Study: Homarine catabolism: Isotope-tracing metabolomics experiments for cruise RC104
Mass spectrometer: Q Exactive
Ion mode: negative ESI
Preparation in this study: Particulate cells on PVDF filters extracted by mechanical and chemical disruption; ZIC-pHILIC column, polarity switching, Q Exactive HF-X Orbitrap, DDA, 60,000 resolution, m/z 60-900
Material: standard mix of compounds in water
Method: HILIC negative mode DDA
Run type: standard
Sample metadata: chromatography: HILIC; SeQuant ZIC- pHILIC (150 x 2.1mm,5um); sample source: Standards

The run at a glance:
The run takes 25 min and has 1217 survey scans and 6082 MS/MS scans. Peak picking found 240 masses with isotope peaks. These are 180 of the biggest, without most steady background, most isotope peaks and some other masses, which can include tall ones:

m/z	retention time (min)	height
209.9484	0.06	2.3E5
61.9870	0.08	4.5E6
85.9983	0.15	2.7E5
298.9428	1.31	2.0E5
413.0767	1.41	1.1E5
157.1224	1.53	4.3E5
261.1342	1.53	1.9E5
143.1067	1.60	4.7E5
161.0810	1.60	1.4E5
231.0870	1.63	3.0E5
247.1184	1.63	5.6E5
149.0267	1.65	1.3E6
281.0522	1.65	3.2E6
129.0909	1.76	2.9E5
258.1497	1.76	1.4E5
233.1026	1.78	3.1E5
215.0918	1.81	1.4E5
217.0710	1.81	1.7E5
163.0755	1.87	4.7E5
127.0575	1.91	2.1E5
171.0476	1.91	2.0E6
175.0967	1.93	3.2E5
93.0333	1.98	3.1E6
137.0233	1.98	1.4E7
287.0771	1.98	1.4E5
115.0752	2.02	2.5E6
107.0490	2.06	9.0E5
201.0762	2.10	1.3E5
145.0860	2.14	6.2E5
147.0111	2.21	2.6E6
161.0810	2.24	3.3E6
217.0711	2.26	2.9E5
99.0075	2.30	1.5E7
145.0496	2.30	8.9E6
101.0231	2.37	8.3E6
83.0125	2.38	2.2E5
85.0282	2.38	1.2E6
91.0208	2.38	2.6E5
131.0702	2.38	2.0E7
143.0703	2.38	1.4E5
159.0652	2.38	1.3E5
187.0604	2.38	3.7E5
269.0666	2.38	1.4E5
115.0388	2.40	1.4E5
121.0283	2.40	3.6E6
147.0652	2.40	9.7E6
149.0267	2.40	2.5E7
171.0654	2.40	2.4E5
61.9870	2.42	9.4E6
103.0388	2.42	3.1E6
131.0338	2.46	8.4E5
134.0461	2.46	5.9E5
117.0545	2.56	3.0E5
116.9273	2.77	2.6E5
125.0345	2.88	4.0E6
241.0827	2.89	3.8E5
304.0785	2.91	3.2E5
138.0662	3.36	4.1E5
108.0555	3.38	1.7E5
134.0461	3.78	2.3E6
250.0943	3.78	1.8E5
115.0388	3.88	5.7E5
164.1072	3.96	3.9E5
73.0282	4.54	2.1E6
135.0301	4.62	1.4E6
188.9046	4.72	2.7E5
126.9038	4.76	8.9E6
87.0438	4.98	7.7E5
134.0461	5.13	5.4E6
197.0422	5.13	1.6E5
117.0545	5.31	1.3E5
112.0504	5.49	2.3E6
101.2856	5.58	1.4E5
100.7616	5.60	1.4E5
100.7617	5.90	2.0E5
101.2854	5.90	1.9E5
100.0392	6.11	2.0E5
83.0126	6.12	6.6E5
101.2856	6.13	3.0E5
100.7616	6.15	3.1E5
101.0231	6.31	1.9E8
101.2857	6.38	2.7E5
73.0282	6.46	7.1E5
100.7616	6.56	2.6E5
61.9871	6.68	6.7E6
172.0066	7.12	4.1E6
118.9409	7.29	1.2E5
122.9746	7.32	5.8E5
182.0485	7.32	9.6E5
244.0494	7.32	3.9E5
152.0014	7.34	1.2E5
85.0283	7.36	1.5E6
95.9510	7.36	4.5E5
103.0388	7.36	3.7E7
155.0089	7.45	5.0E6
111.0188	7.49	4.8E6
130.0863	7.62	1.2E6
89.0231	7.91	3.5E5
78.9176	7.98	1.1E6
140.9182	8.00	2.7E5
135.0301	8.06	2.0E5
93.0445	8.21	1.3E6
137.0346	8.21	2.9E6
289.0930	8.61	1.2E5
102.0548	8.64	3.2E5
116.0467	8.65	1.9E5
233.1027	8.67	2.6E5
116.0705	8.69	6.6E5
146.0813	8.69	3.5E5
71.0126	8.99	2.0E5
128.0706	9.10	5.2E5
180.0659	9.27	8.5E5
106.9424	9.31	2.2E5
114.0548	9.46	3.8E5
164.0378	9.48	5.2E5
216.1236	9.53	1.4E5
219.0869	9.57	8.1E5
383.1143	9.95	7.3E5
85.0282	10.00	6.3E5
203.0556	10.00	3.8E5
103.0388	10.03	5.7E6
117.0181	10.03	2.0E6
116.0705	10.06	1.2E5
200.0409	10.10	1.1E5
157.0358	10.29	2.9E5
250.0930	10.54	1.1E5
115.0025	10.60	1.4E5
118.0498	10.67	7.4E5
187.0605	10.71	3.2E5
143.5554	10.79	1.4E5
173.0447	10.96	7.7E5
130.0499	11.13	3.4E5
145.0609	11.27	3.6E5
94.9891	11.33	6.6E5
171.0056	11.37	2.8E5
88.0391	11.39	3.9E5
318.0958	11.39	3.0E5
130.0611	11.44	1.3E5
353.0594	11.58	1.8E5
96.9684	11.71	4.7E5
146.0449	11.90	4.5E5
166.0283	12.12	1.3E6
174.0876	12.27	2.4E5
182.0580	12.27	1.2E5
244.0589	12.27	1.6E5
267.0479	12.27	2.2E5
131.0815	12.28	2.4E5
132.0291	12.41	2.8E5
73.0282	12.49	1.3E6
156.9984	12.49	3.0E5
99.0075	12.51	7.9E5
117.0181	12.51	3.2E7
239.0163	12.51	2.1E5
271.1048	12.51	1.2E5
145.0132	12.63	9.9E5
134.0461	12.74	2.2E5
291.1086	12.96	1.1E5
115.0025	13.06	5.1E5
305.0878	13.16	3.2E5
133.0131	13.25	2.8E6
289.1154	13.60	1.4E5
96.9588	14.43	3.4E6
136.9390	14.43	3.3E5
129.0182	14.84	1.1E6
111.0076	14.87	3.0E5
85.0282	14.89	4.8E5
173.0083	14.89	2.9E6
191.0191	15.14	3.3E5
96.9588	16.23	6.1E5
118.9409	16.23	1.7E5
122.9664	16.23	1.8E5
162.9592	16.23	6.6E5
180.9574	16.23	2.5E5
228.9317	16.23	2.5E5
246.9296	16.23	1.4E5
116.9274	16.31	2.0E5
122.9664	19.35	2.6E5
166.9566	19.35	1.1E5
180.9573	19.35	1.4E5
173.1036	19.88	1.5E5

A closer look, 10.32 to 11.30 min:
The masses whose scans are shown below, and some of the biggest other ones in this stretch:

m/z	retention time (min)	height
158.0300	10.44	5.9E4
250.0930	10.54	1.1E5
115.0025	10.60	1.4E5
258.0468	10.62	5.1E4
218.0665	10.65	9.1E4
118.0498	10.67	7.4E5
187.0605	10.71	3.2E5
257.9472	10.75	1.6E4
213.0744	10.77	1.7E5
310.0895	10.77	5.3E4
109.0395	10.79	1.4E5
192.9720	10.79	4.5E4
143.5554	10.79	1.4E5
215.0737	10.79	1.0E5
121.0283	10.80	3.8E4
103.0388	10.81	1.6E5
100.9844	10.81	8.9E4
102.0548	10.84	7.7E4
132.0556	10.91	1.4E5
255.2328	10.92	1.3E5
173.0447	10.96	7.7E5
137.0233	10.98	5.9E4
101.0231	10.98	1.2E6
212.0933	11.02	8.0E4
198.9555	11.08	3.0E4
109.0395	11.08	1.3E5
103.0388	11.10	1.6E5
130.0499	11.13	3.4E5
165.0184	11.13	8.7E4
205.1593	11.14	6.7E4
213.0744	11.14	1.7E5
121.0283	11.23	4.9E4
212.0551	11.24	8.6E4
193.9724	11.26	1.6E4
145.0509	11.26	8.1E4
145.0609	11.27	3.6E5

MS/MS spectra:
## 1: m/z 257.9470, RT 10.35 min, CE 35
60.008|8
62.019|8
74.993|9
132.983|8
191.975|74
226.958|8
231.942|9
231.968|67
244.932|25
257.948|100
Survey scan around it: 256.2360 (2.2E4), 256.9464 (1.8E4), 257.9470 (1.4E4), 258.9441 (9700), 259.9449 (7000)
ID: Reads as inorganic or metal-containing ion.

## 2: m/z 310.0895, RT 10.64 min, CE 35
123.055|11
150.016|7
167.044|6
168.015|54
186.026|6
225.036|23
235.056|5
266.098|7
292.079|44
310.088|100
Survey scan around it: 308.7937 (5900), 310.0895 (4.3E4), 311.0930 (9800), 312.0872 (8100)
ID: Mass differences fit CO2 to 266.098. Formula candidates: C10H20N3O4S2- 0.08.

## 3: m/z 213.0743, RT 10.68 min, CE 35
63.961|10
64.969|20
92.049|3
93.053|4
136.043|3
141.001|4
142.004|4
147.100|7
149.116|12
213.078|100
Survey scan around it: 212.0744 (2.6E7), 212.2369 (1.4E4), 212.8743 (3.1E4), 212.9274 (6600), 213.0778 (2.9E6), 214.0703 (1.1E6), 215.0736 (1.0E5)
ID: Unassigned. The spectrum may be mixed.

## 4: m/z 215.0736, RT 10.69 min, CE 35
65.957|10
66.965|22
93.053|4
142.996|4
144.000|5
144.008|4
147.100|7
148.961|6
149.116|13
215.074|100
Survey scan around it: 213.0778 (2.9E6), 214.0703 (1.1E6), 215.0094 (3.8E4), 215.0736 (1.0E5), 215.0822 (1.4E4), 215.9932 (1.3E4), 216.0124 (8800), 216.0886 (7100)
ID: No confident match or formula.

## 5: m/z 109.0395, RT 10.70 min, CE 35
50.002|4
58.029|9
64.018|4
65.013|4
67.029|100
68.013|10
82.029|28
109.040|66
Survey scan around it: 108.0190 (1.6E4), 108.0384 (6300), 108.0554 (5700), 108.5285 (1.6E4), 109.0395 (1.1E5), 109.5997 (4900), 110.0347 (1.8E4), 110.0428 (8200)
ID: Mass differences fit HCN to 82.029, C2H2O to 67.029. Fragments with one fitting formula: 68.013 C3H2NO-, 67.029 C3H3N2-.

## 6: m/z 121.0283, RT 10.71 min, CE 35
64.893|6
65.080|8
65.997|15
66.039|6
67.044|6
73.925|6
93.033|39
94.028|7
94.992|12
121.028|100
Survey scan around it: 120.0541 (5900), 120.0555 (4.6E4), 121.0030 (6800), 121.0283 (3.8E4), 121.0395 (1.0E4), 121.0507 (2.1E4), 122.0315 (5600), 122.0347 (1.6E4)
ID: Best ion formula, uncertain: C7H5O2-. This scan alone may not settle the call. The spectrum may be mixed.

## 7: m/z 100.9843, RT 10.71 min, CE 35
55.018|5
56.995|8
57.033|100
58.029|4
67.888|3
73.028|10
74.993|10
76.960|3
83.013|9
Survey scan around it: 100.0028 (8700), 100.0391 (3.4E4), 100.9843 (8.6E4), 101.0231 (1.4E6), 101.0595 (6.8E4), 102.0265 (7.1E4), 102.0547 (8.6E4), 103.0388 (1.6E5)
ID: Unknown. The spectrum may be mixed.

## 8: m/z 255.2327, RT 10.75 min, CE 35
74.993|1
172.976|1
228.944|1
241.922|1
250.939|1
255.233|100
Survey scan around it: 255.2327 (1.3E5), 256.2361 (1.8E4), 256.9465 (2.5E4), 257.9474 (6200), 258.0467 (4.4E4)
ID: The ion is C16H31O2-.

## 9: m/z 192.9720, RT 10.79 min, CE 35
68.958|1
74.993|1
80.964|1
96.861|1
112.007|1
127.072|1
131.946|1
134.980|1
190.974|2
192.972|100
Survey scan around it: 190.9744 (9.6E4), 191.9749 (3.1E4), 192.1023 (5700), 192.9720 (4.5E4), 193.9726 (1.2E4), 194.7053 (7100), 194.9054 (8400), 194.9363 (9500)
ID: Reads as inorganic or metal-containing ion.

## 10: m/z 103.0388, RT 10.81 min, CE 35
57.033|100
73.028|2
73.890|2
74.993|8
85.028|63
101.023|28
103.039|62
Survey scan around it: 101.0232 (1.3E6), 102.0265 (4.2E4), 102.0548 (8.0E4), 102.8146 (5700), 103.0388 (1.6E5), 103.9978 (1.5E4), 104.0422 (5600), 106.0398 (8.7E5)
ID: The ion is C4H7O3-.
Fragment ions:
- 57.033 C3H5O- loss of CH2O2
- 85.028 C4H5O2- loss of H2O
- 103.039 C4H7O3- (precursor)

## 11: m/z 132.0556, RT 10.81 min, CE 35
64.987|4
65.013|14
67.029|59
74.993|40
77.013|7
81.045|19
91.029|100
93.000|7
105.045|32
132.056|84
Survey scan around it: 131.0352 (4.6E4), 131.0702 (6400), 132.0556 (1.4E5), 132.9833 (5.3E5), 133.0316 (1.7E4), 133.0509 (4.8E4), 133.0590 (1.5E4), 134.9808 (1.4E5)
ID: Likely formula C7H7N3 ([M-H]-, ion C7H6N3-). This scan alone may not settle the call.
Possible structures for C7H7N3 [M-H]- (probability):
- 0.08 imidazo[1,2-a]pyridin-5-amine, Nc1cccc2nccn12
- 0.08 1-(1H-pyrrol-2-yl)imidazole, c1c[nH]c(-n2ccnc2)c1
- 0.03 1-(1H-pyrrol-3-yl)imidazole, c1cn(-c2cc[nH]c2)cn1
- 0.81 none of these
Fragment ions:
- 65.013 C3HN2- loss of C4H5N
- 67.029 C3H3N2- loss of C4H3N
- 77.013 C4HN2- loss of C3H5N
- 91.029 C5H3N2- loss of C2H3N
- 105.045 C6H5N2- loss of HCN
- 132.056 C7H6N3- (precursor)

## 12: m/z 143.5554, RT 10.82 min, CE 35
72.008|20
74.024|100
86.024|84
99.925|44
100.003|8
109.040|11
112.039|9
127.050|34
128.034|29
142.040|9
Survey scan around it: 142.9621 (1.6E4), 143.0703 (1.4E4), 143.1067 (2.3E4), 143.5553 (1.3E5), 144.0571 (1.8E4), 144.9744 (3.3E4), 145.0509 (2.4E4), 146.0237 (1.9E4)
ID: Not annotated.

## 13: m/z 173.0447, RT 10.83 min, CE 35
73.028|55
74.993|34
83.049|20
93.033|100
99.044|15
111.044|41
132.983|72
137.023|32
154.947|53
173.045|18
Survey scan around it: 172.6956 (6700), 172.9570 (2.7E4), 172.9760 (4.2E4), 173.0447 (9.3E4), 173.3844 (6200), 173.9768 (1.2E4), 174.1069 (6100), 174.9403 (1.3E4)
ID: The ion is C7H9O5-.
Fragment ions:
- 73.028 C3H5O2- loss of C4H4O3
- 83.049 C5H7O- loss of C2H2O4
- 93.033 C6H5O- loss of CH4O4
- 99.044 C5H7O2- loss of C2H2O3
- 111.044 C6H7O2- loss of CH2O3
- 137.023 C7H5O3- loss of 2 H2O
- 173.045 C7H9O5- (precursor)

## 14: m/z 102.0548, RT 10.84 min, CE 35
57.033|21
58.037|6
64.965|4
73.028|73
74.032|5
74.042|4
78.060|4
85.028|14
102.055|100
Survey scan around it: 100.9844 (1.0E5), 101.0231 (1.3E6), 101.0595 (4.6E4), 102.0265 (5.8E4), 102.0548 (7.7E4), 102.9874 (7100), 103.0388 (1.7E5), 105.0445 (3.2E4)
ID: Likely formula C4H9NO2 ([M-H]-, ion C4H8NO2-).
Possible structures for C4H9NO2 [M-H]- (probability):
- 0.13 3-aminoisobutanoic acid, CC(CN)C(=O)O
- 0.87 none of these
Fragment ions:
- 57.033 C3H5O- loss of CH3NO
- 73.028 C3H5O2- loss of CH3N
- 85.028 C4H5O2- loss of NH3
- 102.055 C4H8NO2- (precursor)

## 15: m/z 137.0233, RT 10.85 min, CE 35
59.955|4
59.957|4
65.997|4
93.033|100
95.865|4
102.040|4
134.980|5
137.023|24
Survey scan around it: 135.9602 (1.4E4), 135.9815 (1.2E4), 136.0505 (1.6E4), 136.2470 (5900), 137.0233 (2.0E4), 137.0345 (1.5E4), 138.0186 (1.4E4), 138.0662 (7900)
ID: Best ion formula, uncertain: C7H5O3-. The spectrum may be mixed.
Possible structures for C7H6O3 [M-H]- (probability):
- 0.47 Salicylic acid, O=C(O)c1ccccc1O
- 0.53 none of these
Fragment ions:
- 93.033 C6H5O- loss of CO2
- 137.023 C7H5O3- (precursor)

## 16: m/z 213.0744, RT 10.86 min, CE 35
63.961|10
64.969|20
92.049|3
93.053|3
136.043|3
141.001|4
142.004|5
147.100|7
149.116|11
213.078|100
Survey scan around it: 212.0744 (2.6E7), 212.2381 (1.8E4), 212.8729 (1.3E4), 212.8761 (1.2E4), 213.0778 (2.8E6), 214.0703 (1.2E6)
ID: Unassigned. The spectrum may be mixed.

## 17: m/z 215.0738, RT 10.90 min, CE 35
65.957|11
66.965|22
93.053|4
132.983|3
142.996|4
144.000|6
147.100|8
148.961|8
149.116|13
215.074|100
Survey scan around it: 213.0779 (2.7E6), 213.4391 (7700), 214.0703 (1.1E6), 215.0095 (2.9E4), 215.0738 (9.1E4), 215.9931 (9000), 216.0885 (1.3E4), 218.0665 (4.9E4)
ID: Unknown.

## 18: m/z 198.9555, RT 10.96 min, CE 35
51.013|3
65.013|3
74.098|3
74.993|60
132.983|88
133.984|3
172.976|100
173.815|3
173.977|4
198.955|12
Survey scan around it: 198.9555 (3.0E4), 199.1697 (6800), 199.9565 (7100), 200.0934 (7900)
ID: Reads as inorganic or metal-containing ion.

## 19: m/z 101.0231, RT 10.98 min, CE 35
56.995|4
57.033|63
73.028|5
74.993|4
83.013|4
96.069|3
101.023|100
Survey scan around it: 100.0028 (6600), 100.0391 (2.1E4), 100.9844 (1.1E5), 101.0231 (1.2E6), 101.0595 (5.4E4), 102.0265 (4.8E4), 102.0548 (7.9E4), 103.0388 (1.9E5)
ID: The ion is C4H5O3-.
Fragment ions:
- 57.033 C3H5O- loss of CO2
- 73.028 C3H5O2- loss of CO
- 83.013 C4H3O2- loss of H2O
- 101.023 C4H5O3- (precursor)

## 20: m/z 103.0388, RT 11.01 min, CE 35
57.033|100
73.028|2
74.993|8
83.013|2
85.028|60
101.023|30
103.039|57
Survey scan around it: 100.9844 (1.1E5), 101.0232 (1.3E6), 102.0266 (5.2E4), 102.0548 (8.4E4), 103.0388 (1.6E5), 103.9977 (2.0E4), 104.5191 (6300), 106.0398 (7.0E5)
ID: The ion is C4H7O3-.
Fragment ions:
- 57.033 C3H5O- loss of CH2O2
- 85.028 C4H5O2- loss of H2O
- 103.039 C4H7O3- (precursor)

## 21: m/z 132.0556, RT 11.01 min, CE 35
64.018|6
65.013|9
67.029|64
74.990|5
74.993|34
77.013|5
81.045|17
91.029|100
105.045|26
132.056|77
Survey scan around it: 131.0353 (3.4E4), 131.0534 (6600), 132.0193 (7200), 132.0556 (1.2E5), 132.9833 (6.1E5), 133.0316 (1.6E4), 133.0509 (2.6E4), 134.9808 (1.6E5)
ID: Likely formula C7H7N3 ([M-H]-, ion C7H6N3-). This scan alone may not settle the call.
Possible structures for C7H7N3 [M-H]- (probability):
- 0.07 imidazo[1,2-a]pyridin-5-amine, Nc1cccc2nccn12
- 0.07 1-(1H-pyrrol-2-yl)imidazole, c1c[nH]c(-n2ccnc2)c1
- 0.03 1-(1H-pyrrol-3-yl)imidazole, c1cn(-c2cc[nH]c2)cn1
- 0.83 none of these
Fragment ions:
- 64.018 C4H2N- loss of C3H4N2
- 65.013 C3HN2- loss of C4H5N
- 67.029 C3H3N2- loss of C4H3N
- 77.013 C4HN2- loss of C3H5N
- 91.029 C5H3N2- loss of C2H3N
- 105.045 C6H5N2- loss of HCN
- 132.056 C7H6N3- (precursor)

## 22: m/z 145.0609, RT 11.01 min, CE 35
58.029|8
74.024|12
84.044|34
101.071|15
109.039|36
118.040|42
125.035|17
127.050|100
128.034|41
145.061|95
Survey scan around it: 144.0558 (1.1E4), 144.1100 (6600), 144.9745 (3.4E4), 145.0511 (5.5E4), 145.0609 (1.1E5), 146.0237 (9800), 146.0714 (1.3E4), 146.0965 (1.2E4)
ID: Glutamine, C5H10N2O3, [M-H]-, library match (level 2). SMILES N=C(O)CCC(N)C(=O)O The spectrum does not separate it from Ala-gly (CC(N)C(=O)NCC(=O)O). Belongs to Carboxylic acids and derivatives.
Fragment ions:
- 58.029 C2H4NO- loss of C3H5NO2
- 74.024 C2H4NO2- loss of C3H5NO
- 84.044 C4H6NO- loss of CH3NO2
- 101.071 C4H9N2O- loss of CO2
- 109.039 C5H5N2O- loss of 2 H2O
- 127.050 C5H7N2O2- loss of H2O
- 128.034 C5H6NO3- loss of NH3
- 145.061 C5H9N2O3- (precursor)

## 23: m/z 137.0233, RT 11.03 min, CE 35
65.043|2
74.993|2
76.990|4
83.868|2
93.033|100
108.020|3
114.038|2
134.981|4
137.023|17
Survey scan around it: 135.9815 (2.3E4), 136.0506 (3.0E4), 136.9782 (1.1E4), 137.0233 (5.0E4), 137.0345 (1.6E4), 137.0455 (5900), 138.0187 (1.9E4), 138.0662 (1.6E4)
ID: The ion is C7H5O3-.
Fragment ions:
- 93.033 C6H5O- loss of CO2
- 137.023 C7H5O3- (precursor)

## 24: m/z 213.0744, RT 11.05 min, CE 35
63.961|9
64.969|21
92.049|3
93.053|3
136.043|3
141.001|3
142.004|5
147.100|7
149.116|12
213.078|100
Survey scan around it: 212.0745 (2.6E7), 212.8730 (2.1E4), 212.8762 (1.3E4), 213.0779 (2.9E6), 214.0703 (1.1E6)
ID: Unassigned. The spectrum may be mixed.

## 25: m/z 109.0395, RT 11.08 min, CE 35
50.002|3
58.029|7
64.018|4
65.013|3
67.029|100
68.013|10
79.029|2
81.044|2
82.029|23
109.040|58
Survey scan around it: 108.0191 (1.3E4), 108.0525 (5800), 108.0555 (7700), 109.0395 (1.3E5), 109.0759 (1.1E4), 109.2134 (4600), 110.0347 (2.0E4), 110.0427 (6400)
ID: Mass differences fit HCN to 82.029, C2H2O to 67.029. Fragments with one fitting formula: 68.013 C3H2NO-, 67.029 C3H3N2-.

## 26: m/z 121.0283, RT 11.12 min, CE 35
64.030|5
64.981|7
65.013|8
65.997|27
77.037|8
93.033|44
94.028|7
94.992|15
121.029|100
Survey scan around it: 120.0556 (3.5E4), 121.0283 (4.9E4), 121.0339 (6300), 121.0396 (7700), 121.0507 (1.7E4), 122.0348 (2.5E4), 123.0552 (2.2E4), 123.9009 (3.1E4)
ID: Best ion formula, uncertain: C7H5O2-. This scan alone may not settle the call.

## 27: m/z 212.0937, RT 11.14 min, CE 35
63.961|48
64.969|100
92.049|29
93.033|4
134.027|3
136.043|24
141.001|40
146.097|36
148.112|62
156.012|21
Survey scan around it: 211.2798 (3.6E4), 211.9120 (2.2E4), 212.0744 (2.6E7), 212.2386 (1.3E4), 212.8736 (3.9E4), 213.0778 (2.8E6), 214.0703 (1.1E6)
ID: Fragments with one fitting formula: 148.112 C10H14N-, 146.097 C10H12N-. The spectrum may be mixed.

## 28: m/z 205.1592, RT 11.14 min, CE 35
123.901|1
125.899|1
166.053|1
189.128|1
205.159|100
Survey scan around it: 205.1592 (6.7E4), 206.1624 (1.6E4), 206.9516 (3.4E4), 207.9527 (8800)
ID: Best ion formula, uncertain: C14H21O-. This scan alone may not settle the call.

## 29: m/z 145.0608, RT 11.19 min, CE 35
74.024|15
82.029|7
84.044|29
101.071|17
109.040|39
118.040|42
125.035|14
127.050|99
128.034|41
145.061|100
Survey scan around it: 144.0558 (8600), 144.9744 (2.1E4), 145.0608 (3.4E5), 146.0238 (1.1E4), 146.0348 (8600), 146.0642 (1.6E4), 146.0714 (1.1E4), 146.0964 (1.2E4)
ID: Best ion formula, uncertain: C5H9N2O3-.
Fragment ions:
- 74.024 C2H4NO2- loss of C3H5NO
- 82.029 C4H4NO- loss of CH5NO2
- 84.044 C4H6NO- loss of CH3NO2
- 101.071 C4H9N2O- loss of CO2
- 109.040 C5H5N2O- loss of 2 H2O
- 127.050 C5H7N2O2- loss of H2O
- 128.034 C5H6NO3- loss of NH3
- 145.061 C5H9N2O3- (precursor)

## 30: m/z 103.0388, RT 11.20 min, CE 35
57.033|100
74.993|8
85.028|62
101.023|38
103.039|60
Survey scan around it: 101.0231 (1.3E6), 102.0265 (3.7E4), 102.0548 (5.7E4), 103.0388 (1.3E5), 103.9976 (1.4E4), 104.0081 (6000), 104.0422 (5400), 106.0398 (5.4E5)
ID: The ion is C4H7O3-.
Fragment ions:
- 57.033 C3H5O- loss of CH2O2
- 85.028 C4H5O2- loss of H2O
- 103.039 C4H7O3- (precursor)

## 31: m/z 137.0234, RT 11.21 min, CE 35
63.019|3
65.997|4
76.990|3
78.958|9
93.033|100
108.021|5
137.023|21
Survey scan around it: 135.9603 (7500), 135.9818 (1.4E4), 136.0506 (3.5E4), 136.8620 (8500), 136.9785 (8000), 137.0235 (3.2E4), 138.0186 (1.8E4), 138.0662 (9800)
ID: The ion is C7H5O3-.
Fragment ions:
- 93.033 C6H5O- loss of CO2
- 137.023 C7H5O3- (precursor)

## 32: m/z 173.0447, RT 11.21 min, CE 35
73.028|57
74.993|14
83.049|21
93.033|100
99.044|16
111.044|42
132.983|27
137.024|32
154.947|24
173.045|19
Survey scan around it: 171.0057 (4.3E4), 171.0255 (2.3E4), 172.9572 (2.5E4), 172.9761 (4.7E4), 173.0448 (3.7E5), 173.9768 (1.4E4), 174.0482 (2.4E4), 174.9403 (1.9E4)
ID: The ion is C7H9O5-.
Fragment ions:
- 73.028 C3H5O2- loss of C4H4O3
- 83.049 C5H7O- loss of C2H2O4
- 93.033 C6H5O- loss of CH4O4
- 99.044 C5H7O2- loss of C2H2O3
- 111.044 C6H7O2- loss of CH2O3
- 137.024 C7H5O3- loss of 2 H2O
- 173.045 C7H9O5- (precursor)

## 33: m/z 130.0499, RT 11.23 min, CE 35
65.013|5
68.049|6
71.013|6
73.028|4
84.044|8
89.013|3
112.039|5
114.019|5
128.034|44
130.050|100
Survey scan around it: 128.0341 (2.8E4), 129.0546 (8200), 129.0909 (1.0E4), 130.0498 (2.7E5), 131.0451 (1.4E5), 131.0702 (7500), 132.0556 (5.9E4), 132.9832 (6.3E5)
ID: 4-hydroxyproline, C5H9NO3, [M-H]-, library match (level 2). SMILES C(=O)(O)C1CC(O)CN1. Belongs to Organic acids and derivatives > Carboxylic acids and derivatives.
Fragment ions:
- 68.049 C4H6N- loss of CH2O3
- 71.013 C3H3O2- loss of C2H5NO
- 73.028 C3H5O2- loss of C2H3NO
- 84.044 C4H6NO- loss of CH2O2
- 112.039 C5H6NO2- loss of H2O
- 130.050 C5H8NO3- (precursor)

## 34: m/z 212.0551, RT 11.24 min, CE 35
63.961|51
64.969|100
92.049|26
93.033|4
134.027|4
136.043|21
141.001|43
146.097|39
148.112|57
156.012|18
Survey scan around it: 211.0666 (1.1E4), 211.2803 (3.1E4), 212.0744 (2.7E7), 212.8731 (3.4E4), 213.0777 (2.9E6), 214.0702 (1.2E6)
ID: Not annotated. The spectrum may be mixed.

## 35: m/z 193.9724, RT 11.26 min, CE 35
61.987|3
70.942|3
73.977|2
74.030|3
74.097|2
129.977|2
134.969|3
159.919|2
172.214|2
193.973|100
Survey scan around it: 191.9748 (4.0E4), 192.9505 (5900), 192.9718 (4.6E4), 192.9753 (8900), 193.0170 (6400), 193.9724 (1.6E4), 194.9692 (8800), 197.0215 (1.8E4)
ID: Reads as inorganic or metal-containing ion.

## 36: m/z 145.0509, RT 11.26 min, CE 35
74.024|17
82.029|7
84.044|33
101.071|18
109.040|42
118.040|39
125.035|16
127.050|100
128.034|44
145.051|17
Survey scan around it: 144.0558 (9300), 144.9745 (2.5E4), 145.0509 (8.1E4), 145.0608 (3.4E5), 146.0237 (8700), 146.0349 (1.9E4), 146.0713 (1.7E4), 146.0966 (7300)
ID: Best ion formula, uncertain: C6H9O4-. Much of the strong signal is not assigned to this ion. The spectrum may be mixed.

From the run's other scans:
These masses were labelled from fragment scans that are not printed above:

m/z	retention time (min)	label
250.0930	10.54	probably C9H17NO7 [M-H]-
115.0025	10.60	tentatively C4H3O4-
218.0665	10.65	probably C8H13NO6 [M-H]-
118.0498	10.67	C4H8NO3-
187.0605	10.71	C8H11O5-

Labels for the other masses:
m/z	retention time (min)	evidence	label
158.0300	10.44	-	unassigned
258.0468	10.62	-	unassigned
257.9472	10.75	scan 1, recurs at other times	probably an inorganic or metal-containing ion (perhaps background, or a peak's tail)
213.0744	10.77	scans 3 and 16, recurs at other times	unassigned (perhaps background, or a peak's tail)
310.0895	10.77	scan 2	unassigned
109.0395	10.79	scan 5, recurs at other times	unassigned (perhaps background, or a peak's tail)
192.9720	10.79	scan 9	probably an inorganic or metal-containing ion
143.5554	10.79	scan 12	unassigned
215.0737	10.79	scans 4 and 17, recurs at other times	unassigned (perhaps background, or a peak's tail)
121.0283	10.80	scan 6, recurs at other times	tentatively C7H5O2- (the spectrum may be mixed) (perhaps background, or a peak's tail)
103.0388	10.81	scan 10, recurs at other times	C4H7O3- (perhaps background, or a peak's tail)
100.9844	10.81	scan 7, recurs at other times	unassigned (perhaps background, or a peak's tail)
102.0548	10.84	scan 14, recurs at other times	probably C4H9NO2 [M-H]- (perhaps background, or a peak's tail)
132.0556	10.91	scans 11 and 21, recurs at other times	probably C7H7N3 [M-H]- (perhaps background, or a peak's tail)
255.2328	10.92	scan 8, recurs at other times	probably C16H31O2- (perhaps background, or a peak's tail)
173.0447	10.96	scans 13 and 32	C7H9O5-
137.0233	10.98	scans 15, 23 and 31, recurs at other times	tentatively C7H5O3- (the spectrum may be mixed) (perhaps background, or a peak's tail)
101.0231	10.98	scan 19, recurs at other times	C4H5O3- (perhaps background, or a peak's tail)
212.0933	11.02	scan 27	unassigned
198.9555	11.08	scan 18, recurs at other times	probably an inorganic or metal-containing ion (perhaps background, or a peak's tail)
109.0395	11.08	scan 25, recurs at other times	unassigned (perhaps background, or a peak's tail)
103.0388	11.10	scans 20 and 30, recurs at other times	C4H7O3- (perhaps background, or a peak's tail)
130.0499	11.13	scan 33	putatively 4-hydroxyproline, C5H9NO3 [M-H]-
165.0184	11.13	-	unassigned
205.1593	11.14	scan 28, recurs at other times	tentatively C14H21O- (perhaps background, or a peak's tail)
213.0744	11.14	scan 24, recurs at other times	unassigned (perhaps background, or a peak's tail)
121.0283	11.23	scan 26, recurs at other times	tentatively C7H5O2- (perhaps background, or a peak's tail)
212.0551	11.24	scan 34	unassigned
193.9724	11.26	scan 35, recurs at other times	probably an inorganic or metal-containing ion (perhaps background, or a peak's tail)
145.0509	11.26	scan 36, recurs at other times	tentatively C6H9O4- (the spectrum may be mixed) (perhaps background, or a peak's tail)
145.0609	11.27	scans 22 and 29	putatively Glutamine or an isomer, C5H10N2O3 [M-H]-